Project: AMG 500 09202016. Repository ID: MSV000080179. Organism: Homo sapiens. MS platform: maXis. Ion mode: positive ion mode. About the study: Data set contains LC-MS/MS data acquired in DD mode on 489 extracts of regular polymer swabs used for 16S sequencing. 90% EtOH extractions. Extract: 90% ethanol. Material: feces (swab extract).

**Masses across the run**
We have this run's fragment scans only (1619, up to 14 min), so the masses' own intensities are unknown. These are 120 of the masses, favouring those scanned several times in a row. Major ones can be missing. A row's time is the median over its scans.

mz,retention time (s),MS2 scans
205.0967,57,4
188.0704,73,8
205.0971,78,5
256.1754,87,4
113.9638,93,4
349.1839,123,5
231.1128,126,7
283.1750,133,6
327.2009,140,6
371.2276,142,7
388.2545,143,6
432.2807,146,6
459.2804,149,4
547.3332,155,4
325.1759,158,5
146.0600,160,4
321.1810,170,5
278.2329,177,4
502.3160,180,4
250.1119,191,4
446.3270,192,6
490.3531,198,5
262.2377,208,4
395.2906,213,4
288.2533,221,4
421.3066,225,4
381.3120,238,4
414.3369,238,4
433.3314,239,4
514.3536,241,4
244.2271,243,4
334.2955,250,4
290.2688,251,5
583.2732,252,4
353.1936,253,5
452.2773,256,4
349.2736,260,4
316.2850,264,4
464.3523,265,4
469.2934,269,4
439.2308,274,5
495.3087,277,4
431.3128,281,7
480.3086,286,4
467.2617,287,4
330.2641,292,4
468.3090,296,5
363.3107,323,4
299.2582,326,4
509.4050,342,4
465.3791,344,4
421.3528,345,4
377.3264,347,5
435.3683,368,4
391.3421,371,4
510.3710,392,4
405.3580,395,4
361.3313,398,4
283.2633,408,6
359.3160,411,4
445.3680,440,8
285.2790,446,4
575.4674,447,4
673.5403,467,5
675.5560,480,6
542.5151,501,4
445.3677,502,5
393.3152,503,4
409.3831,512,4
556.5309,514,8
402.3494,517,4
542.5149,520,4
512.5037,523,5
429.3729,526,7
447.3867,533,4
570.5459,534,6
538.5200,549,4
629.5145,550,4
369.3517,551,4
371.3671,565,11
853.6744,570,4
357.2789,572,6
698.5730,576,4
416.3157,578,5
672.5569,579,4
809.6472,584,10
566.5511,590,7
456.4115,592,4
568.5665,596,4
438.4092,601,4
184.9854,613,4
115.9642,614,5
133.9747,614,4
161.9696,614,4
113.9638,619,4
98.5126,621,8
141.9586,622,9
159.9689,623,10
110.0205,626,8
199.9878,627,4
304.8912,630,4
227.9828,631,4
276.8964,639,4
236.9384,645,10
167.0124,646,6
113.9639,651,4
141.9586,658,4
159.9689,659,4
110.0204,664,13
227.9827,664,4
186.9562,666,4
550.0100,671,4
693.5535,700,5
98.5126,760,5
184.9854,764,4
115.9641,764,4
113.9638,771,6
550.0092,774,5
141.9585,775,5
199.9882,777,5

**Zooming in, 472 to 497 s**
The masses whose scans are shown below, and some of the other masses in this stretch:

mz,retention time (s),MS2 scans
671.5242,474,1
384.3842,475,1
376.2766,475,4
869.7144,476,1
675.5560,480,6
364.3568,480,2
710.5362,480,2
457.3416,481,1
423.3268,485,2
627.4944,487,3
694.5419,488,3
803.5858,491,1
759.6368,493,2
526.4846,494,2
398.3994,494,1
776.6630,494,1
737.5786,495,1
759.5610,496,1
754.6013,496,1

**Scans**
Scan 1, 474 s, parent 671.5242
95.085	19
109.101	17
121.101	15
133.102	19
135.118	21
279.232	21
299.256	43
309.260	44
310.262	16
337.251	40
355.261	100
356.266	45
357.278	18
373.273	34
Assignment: Fragments with one fitting formula: 121.101 C9H13+, 109.101 C8H13+, 95.085 C7H11+.

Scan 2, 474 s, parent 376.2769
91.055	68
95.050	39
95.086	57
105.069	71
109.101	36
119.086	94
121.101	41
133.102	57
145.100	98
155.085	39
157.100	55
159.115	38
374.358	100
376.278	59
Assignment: Fragments with one fitting formula: 155.085 C12H11+, 121.101 C9H13+, 109.101 C8H13+.

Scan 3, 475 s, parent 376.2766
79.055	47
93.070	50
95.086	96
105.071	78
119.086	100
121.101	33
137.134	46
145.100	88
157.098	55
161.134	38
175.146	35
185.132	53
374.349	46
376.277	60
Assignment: Fragments with one fitting formula: 121.101 C9H13+, 119.086 C9H11+, 95.086 C7H11+, 93.070 C7H9+, 79.055 C6H7+.

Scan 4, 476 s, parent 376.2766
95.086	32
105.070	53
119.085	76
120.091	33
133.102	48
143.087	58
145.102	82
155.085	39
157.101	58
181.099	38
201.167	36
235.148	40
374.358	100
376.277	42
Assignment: Fragments with one fitting formula: 157.101 C12H13+, 155.085 C12H11+, 133.102 C10H13+.

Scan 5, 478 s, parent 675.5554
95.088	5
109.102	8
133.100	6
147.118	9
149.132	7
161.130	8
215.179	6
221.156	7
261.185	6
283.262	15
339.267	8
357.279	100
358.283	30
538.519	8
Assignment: C42H75O6+; most likely C42H74O6 as [M+H]+. No structure assigned. Class: Steroids and steroid derivatives.
Candidates for C42H74O6 [M+H]+, with the chance of each: 0.08 CCCCCCC(O)CCCCCCCCCCC(=O)OC1CCC2(C)C(CCC3C2CC(O)C2(C)C(C(C)CCC(=O)O)CCC32)C1 (in silico); 0.06 CCCCCCC(O)CCCCCCCCCCC(=O)OC1CCC2(C)C(C1)CC(O)C1C2CCC2(C)C(C(C)CCC(=O)O)CCC12 (in silico); 0.86 something else
Peak formulas, by exact mass: 357.279: C24H37O2+; 339.267: C24H35O+; 261.185: C17H25O2+; 215.179: C16H23+; 149.132: C11H17+; 147.118: C11H15+; 109.102: C8H13+

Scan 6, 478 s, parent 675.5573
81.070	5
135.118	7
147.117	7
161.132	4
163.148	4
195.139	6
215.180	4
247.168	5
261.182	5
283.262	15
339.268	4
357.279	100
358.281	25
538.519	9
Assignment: C42H75O6+; most likely C42H74O6 as [M+H]+. No structure assigned. Class: Steroids and steroid derivatives.
Candidates for C42H74O6 [M+H]+, with the chance of each: 0.08 CCCCCCC(O)CCCCCCCCCCC(=O)OC1CCC2(C)C(CCC3C2CC(O)C2(C)C(C(C)CCC(=O)O)CCC32)C1 (in silico); 0.06 CCCCCCC(O)CCCCCCCCCCC(=O)OC1CCC2(C)C(C1)CC(O)C1C2CCC2(C)C(C(C)CCC(=O)O)CCC12 (in silico); 0.86 something else
Peak formulas, by exact mass: 357.279: C24H37O2+; 339.268: C24H35O+; 283.262: C18H35O2+; 247.168: C16H23O2+; 215.180: C16H23+; 195.139: C12H19O2+; 163.148: C12H19+; 161.132: C12H17+; 147.117: C11H15+; 81.070: C6H9+

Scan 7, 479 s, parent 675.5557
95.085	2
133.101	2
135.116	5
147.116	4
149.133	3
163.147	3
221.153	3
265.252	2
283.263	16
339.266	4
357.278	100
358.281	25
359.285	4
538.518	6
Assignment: C42H75O6+; most likely C42H74O6 as [M+H]+. No structure assigned. Class: Steroids and steroid derivatives.
Candidates for C42H74O6 [M+H]+, with the chance of each: 0.08 CCCCCCC(O)CCCCCCCCCCC(=O)OC1CCC2(C)C(CCC3C2CC(O)C2(C)C(C(C)CCC(=O)O)CCC32)C1 (in silico); 0.06 CCCCCCC(O)CCCCCCCCCCC(=O)OC1CCC2(C)C(C1)CC(O)C1C2CCC2(C)C(C(C)CCC(=O)O)CCC12 (in silico); 0.86 something else
Peak formulas, by exact mass: 357.278: C24H37O2+; 283.263: C18H35O2+; 135.116: C10H15+

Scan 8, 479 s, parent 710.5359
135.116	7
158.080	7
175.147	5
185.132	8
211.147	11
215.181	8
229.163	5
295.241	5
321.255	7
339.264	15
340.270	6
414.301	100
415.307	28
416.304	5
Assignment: Best ion formula, uncertain: C44H72NO6+.
Candidates for C44H71NO6 [M+H]+, with the chance of each: 0.14 CCC=CCC=CCC=CCCCCCCCC(=O)OC1CCC2(C)C(CCC3C2CC(O)C2(C)C(C(C)CCC(=O)NCC(=O)O)CCC32)C1; 0.86 something else
Peak formulas, by exact mass: 414.301: C26H40NO3+; 295.241: C22H31+; 185.132: C14H17+; 175.147: C13H19+; 158.080: C7H12NO3+; 135.116: C10H15+

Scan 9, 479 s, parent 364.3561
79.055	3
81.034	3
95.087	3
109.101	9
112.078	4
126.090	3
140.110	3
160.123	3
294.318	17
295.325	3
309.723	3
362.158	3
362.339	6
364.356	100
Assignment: Best ion formula, uncertain: C24H46NO+. This scan alone may not settle the call.

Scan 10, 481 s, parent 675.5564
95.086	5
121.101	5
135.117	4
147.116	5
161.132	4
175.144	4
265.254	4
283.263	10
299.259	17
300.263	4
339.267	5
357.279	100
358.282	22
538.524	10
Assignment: C42H75O6+; most likely C42H74O6 as [M+H]+. No structure assigned. Class: Steroids and steroid derivatives.
Candidates for C42H74O6 [M+H]+, with the chance of each: 0.08 CCCCCCC(O)CCCCCCCCCCC(=O)OC1CCC2(C)C(CCC3C2CC(O)C2(C)C(C(C)CCC(=O)O)CCC32)C1 (in silico); 0.06 CCCCCCC(O)CCCCCCCCCCC(=O)OC1CCC2(C)C(C1)CC(O)C1C2CCC2(C)C(C(C)CCC(=O)O)CCC12 (in silico); 0.86 something else
Peak formulas, by exact mass: 357.279: C24H37O2+; 339.267: C24H35O+; 283.263: C18H35O2+; 147.116: C11H15+; 135.117: C10H15+; 121.101: C9H13+; 95.086: C7H11+

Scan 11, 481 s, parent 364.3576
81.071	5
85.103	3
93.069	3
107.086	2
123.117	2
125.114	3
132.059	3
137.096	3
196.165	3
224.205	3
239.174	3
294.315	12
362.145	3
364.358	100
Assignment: Best ion formula, uncertain: C24H46NO+.

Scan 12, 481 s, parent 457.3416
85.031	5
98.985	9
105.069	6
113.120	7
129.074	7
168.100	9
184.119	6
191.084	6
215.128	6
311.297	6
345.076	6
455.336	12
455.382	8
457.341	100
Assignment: Best ion formula, uncertain: C24H51NaO4P+. This ion alone may not settle the call.

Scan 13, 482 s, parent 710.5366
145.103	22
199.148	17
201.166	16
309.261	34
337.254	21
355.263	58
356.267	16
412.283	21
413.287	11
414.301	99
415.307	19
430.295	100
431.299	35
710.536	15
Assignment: C44H72NO6+; most likely C44H71NO6 as [M+H]+. No structure assigned. Class: Steroids and steroid derivatives.
Candidates for C44H71NO6 [M+H]+, with the chance of each: 0.16 CCCCCC=CCC=CCCCCCCCC(=O)OC1CCC2(C)C(CCC3C2CC(=O)C2(C)C(C(C)CCC(=O)NCC(=O)O)CCC32)C1 (in silico); 0.84 something else
Peak formulas, by exact mass: 710.536: C44H72NO6+ precursor; 430.295: C26H40NO4+; 414.301: C26H40NO3+; 412.283: C26H38NO3+; 355.263: C24H35O2+; 199.148: C15H19+

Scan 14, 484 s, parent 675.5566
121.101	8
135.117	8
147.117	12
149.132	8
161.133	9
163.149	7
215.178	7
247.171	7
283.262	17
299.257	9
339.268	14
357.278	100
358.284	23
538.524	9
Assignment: C42H75O6+; most likely C42H74O6 as [M+H]+. No structure assigned. Class: Steroids and steroid derivatives.
Candidates for C42H74O6 [M+H]+, with the chance of each: 0.08 CCCCCCC(O)CCCCCCCCCCC(=O)OC1CCC2(C)C(CCC3C2CC(O)C2(C)C(C(C)CCC(=O)O)CCC32)C1 (in silico); 0.06 CCCCCCC(O)CCCCCCCCCCC(=O)OC1CCC2(C)C(C1)CC(O)C1C2CCC2(C)C(C(C)CCC(=O)O)CCC12 (in silico); 0.86 something else
Peak formulas, by exact mass: 357.278: C24H37O2+; 339.268: C24H35O+; 299.257: C18H35O3+; 163.149: C12H19+; 161.133: C12H17+; 149.132: C11H17+; 147.117: C11H15+; 135.117: C10H15+; 121.101: C9H13+

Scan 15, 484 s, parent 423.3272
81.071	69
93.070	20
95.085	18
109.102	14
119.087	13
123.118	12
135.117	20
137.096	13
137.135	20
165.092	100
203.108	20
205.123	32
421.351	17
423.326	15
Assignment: Best ion formula, uncertain: C29H43O2+. This scan alone may not settle the call.
Peak formulas, by exact mass: 423.326: C29H43O2+ precursor; 205.123: C13H17O2+; 165.092: C10H13O2+; 137.096: C9H13O+; 135.117: C10H15+; 109.102: C8H13+; 95.085: C7H11+; 93.070: C7H9+

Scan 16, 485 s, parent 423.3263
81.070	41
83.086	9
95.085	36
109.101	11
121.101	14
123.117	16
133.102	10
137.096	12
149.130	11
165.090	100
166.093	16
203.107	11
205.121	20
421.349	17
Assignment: Ion formula C29H43O2+; adduct and structure open. Class: Prenol lipids.
Peak formulas, by exact mass: 203.107: C13H15O2+; 165.090: C10H13O2+; 137.096: C9H13O+; 133.102: C10H13+; 123.117: C9H15+; 121.101: C9H13+; 109.101: C8H13+; 95.085: C7H11+; 83.086: C6H11+; 81.070: C6H9+

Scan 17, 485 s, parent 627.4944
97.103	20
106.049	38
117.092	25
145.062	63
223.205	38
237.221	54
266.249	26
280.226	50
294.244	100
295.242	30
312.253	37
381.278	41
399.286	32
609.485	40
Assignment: Ion formula C35H67N2O7+; adduct and structure open. Class: Carboxylic acids and derivatives.
Peak formulas, by exact mass: 609.485: C35H65N2O6+ (H2O lost); 399.286: C21H39N2O5+; 312.253: C18H34NO3+; 295.242: C22H31+; 266.249: C17H32NO+; 237.221: C16H29O+; 223.205: C15H27O+; 117.092: C6H13O2+; 106.049: C3H8NO3+

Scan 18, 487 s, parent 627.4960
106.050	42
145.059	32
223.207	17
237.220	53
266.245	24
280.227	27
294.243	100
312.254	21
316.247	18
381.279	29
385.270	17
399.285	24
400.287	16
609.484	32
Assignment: C35H67N2O7+; most likely C35H66N2O7 as [M+H]+. No structure assigned. Class: Carboxylic acids and derivatives.
Candidates for C35H66N2O7 [M+H]+, with the chance of each: 0.07 CCCCCCCCCCCCCCC(=O)OC(CCCCCCC)CCCCCCC(=O)NCC(=O)NC(CO)C(=O)O; 0.03 NAGlySer 14:0/16:0, CCCCCCCCCCCCCC(=O)OC(CCCCCCCC)CCCCCCC(=O)NCC(=O)NC(CO)C(=O)O; 0.03 CC(C)CCCCCCCCCCC(=O)OC(CCCCCCCCCCC(C)C)CC(=O)NCC(=O)NC(CO)C(=O)O (in silico); 0.87 something else
Peak formulas, by exact mass: 609.484: C35H65N2O6+ (H2O lost); 399.285: C21H39N2O5+; 385.270: C20H37N2O5+; 312.254: C18H34NO3+; 294.243: C18H32NO2+; 280.227: C17H30NO2+; 237.220: C16H29O+; 106.050: C3H8NO3+

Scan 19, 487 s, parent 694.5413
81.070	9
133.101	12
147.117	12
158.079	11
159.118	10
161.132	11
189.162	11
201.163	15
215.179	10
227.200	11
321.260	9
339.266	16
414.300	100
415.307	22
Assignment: Best ion formula, uncertain: C44H72NO5+. This scan alone may not settle the call.
Peak formulas, by exact mass: 415.307: C26H41NO3+•; 414.300: C26H40NO3+; 227.200: C14H27O2+; 215.179: C16H23+; 201.163: C15H21+; 161.132: C12H17+; 159.118: C12H15+; 147.117: C11H15+; 133.101: C10H13+; 81.070: C6H9+

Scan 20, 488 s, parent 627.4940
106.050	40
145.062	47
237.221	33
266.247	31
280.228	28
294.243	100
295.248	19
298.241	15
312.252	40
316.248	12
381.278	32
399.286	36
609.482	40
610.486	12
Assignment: C35H67N2O7+; most likely C35H66N2O7 as [M+H]+. No structure assigned. Class: Carboxylic acids and derivatives.
Candidates for C35H66N2O7 [M+H]+, with the chance of each: 0.07 CCCCCCCCCCCCCCC(=O)OC(CCCCCCC)CCCCCCC(=O)NCC(=O)NC(CO)C(=O)O; 0.03 NAGlySer 14:0/16:0, CCCCCCCCCCCCCC(=O)OC(CCCCCCCC)CCCCCCC(=O)NCC(=O)NC(CO)C(=O)O; 0.03 CC(C)CCCCCCCCCCC(=O)OC(CCCCCCCCCCC(C)C)CC(=O)NCC(=O)NC(CO)C(=O)O (in silico); 0.87 something else
Peak formulas, by exact mass: 609.482: C35H65N2O6+ (H2O lost); 399.286: C21H39N2O5+; 316.248: C17H34NO4+; 312.252: C18H34NO3+; 298.241: C20H30N2+•; 294.243: C18H32NO2+; 266.247: C17H32NO+; 237.221: C16H29O+; 106.050: C3H8NO3+

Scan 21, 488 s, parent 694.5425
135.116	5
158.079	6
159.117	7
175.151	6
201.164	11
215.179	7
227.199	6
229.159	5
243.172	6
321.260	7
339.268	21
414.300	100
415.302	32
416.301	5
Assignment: [M+H-H2O]+ of C44H73NO6; a weak lead is CCCCCC=CCC=CCCCCCCCC(=O)OC1CCC2(C)C(CCC3C2CC(O)C2(C)C(C(C)CCC(=O)NCC(=O)O)CCC32)C1 or something close to it.
Peak formulas, by exact mass: 414.300: C26H40NO3+; 339.268: C24H35O+; 229.159: C16H21O+; 215.179: C16H23+; 201.164: C15H21+; 159.117: C12H15+; 135.116: C10H15+

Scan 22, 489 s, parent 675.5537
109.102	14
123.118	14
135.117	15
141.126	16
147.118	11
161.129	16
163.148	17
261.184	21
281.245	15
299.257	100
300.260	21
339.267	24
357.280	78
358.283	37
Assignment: C42H75O6+; most likely C42H74O6 as [M+H]+. No structure assigned. This scan alone may not settle the call.
Candidates for C42H74O6 [M+H]+, with the chance of each: 0.06 CCCCCCC(O)CCCCCCCCCCC(=O)OC1CCC2(C)C(CCC3C2CC(O)C2(C)C(C(C)CCC(=O)O)CCC32)C1 (in silico); 0.04 CCCCCCC(O)CCCCCCCCCCC(=O)OC1CCC2(C)C(C1)CC(O)C1C2CCC2(C)C(C(C)CCC(=O)O)CCC12 (in silico); 0.90 something else
Peak formulas, by exact mass: 357.280: C24H37O2+; 339.267: C24H35O+; 299.257: C18H35O3+; 261.184: C17H25O2+; 163.148: C12H19+; 135.117: C10H15+; 123.118: C9H15+; 109.102: C8H13+

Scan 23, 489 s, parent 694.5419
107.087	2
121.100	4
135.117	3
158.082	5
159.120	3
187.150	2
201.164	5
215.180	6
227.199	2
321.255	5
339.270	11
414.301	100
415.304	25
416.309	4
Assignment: [M+H-H2O]+ of C44H73NO6; a weak lead is CCCCCC=CCC=CCCCCCCCC(=O)OC1CCC2(C)C(CCC3C2CC(O)C2(C)C(C(C)CCC(=O)NCC(=O)O)CCC32)C1 or something close to it.
Peak formulas, by exact mass: 414.301: C26H40NO3+; 215.180: C16H23+; 201.164: C15H21+; 158.082: C7H12NO3+

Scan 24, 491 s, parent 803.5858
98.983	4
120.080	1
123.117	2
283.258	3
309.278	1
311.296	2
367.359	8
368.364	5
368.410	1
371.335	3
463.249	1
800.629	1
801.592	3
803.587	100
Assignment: Fragments with one fitting formula: 123.117 C9H15+.

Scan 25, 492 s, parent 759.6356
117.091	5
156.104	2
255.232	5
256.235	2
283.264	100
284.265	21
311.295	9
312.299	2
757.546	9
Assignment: Ranked ion formulas (unconfirmed): C44H87O9+ 0.67. Top candidate: [M+H]+ of C44H86O9. Under C44H87O9+: peaks explained: 311.295 C20H39O2+, 283.264 C18H35O2+, 255.232 C16H31O2+, 117.091 C6H13O2+.

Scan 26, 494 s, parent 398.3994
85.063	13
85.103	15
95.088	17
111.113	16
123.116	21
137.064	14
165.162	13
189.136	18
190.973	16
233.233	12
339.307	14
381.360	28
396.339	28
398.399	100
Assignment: Best ion formula, uncertain: C25H52NO2+.

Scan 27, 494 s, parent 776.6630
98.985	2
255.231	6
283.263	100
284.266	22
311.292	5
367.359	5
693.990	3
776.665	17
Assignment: Best ion formula, uncertain: C44H90NO9+.
Peak formulas, by exact mass: 776.665: C44H90NO9+ precursor; 283.263: C18H35O2+; 255.231: C16H31O2+

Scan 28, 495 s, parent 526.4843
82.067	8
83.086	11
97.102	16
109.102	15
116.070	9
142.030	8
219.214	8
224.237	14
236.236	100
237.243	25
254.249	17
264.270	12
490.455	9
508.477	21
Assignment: Ion formula C32H64NO4+; adduct and structure open.
Peak formulas, by exact mass: 236.236: C16H30N+; 224.237: C15H30N+; 109.102: C8H13+; 83.086: C6H11+

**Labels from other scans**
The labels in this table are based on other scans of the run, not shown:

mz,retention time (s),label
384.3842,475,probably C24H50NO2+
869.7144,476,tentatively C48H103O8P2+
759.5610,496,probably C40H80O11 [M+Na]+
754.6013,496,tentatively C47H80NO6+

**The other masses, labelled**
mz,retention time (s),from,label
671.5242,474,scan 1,not assigned
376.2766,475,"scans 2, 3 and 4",not assigned
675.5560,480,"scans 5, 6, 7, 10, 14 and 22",probably C42H74O6 [M+H]+
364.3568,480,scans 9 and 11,tentatively C24H46NO+
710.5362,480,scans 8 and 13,probably C44H71NO6 [M+H]+
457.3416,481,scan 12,tentatively C24H51NaO4P+
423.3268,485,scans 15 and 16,tentatively C29H43O2+
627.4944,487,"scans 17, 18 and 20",probably C35H66N2O7 [M+H]+
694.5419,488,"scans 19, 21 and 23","tentatively CCCCCC=CCC=CCCCCCCCC(=O)OC1CCC2(C)C(CCC3C2CC(O)C2(C)C(C(C)CCC(=O)NCC(=O)O)CCC32)C1 or an isomer, C44H73NO6 [M+H-H2O]+"
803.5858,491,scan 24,not assigned
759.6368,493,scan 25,not assigned
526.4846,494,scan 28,C32H64NO4+
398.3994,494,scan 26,tentatively C25H52NO2+
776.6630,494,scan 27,tentatively C44H90NO9+
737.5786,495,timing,probably [M+H]+ of the molecule that gives 759.5610 (C40H80O11)

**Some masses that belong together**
- At 496 s, 2 masses probably come from one molecule, C40H80O11: 759.5610 [M+Na]+ and 737.5786 [M+H]+.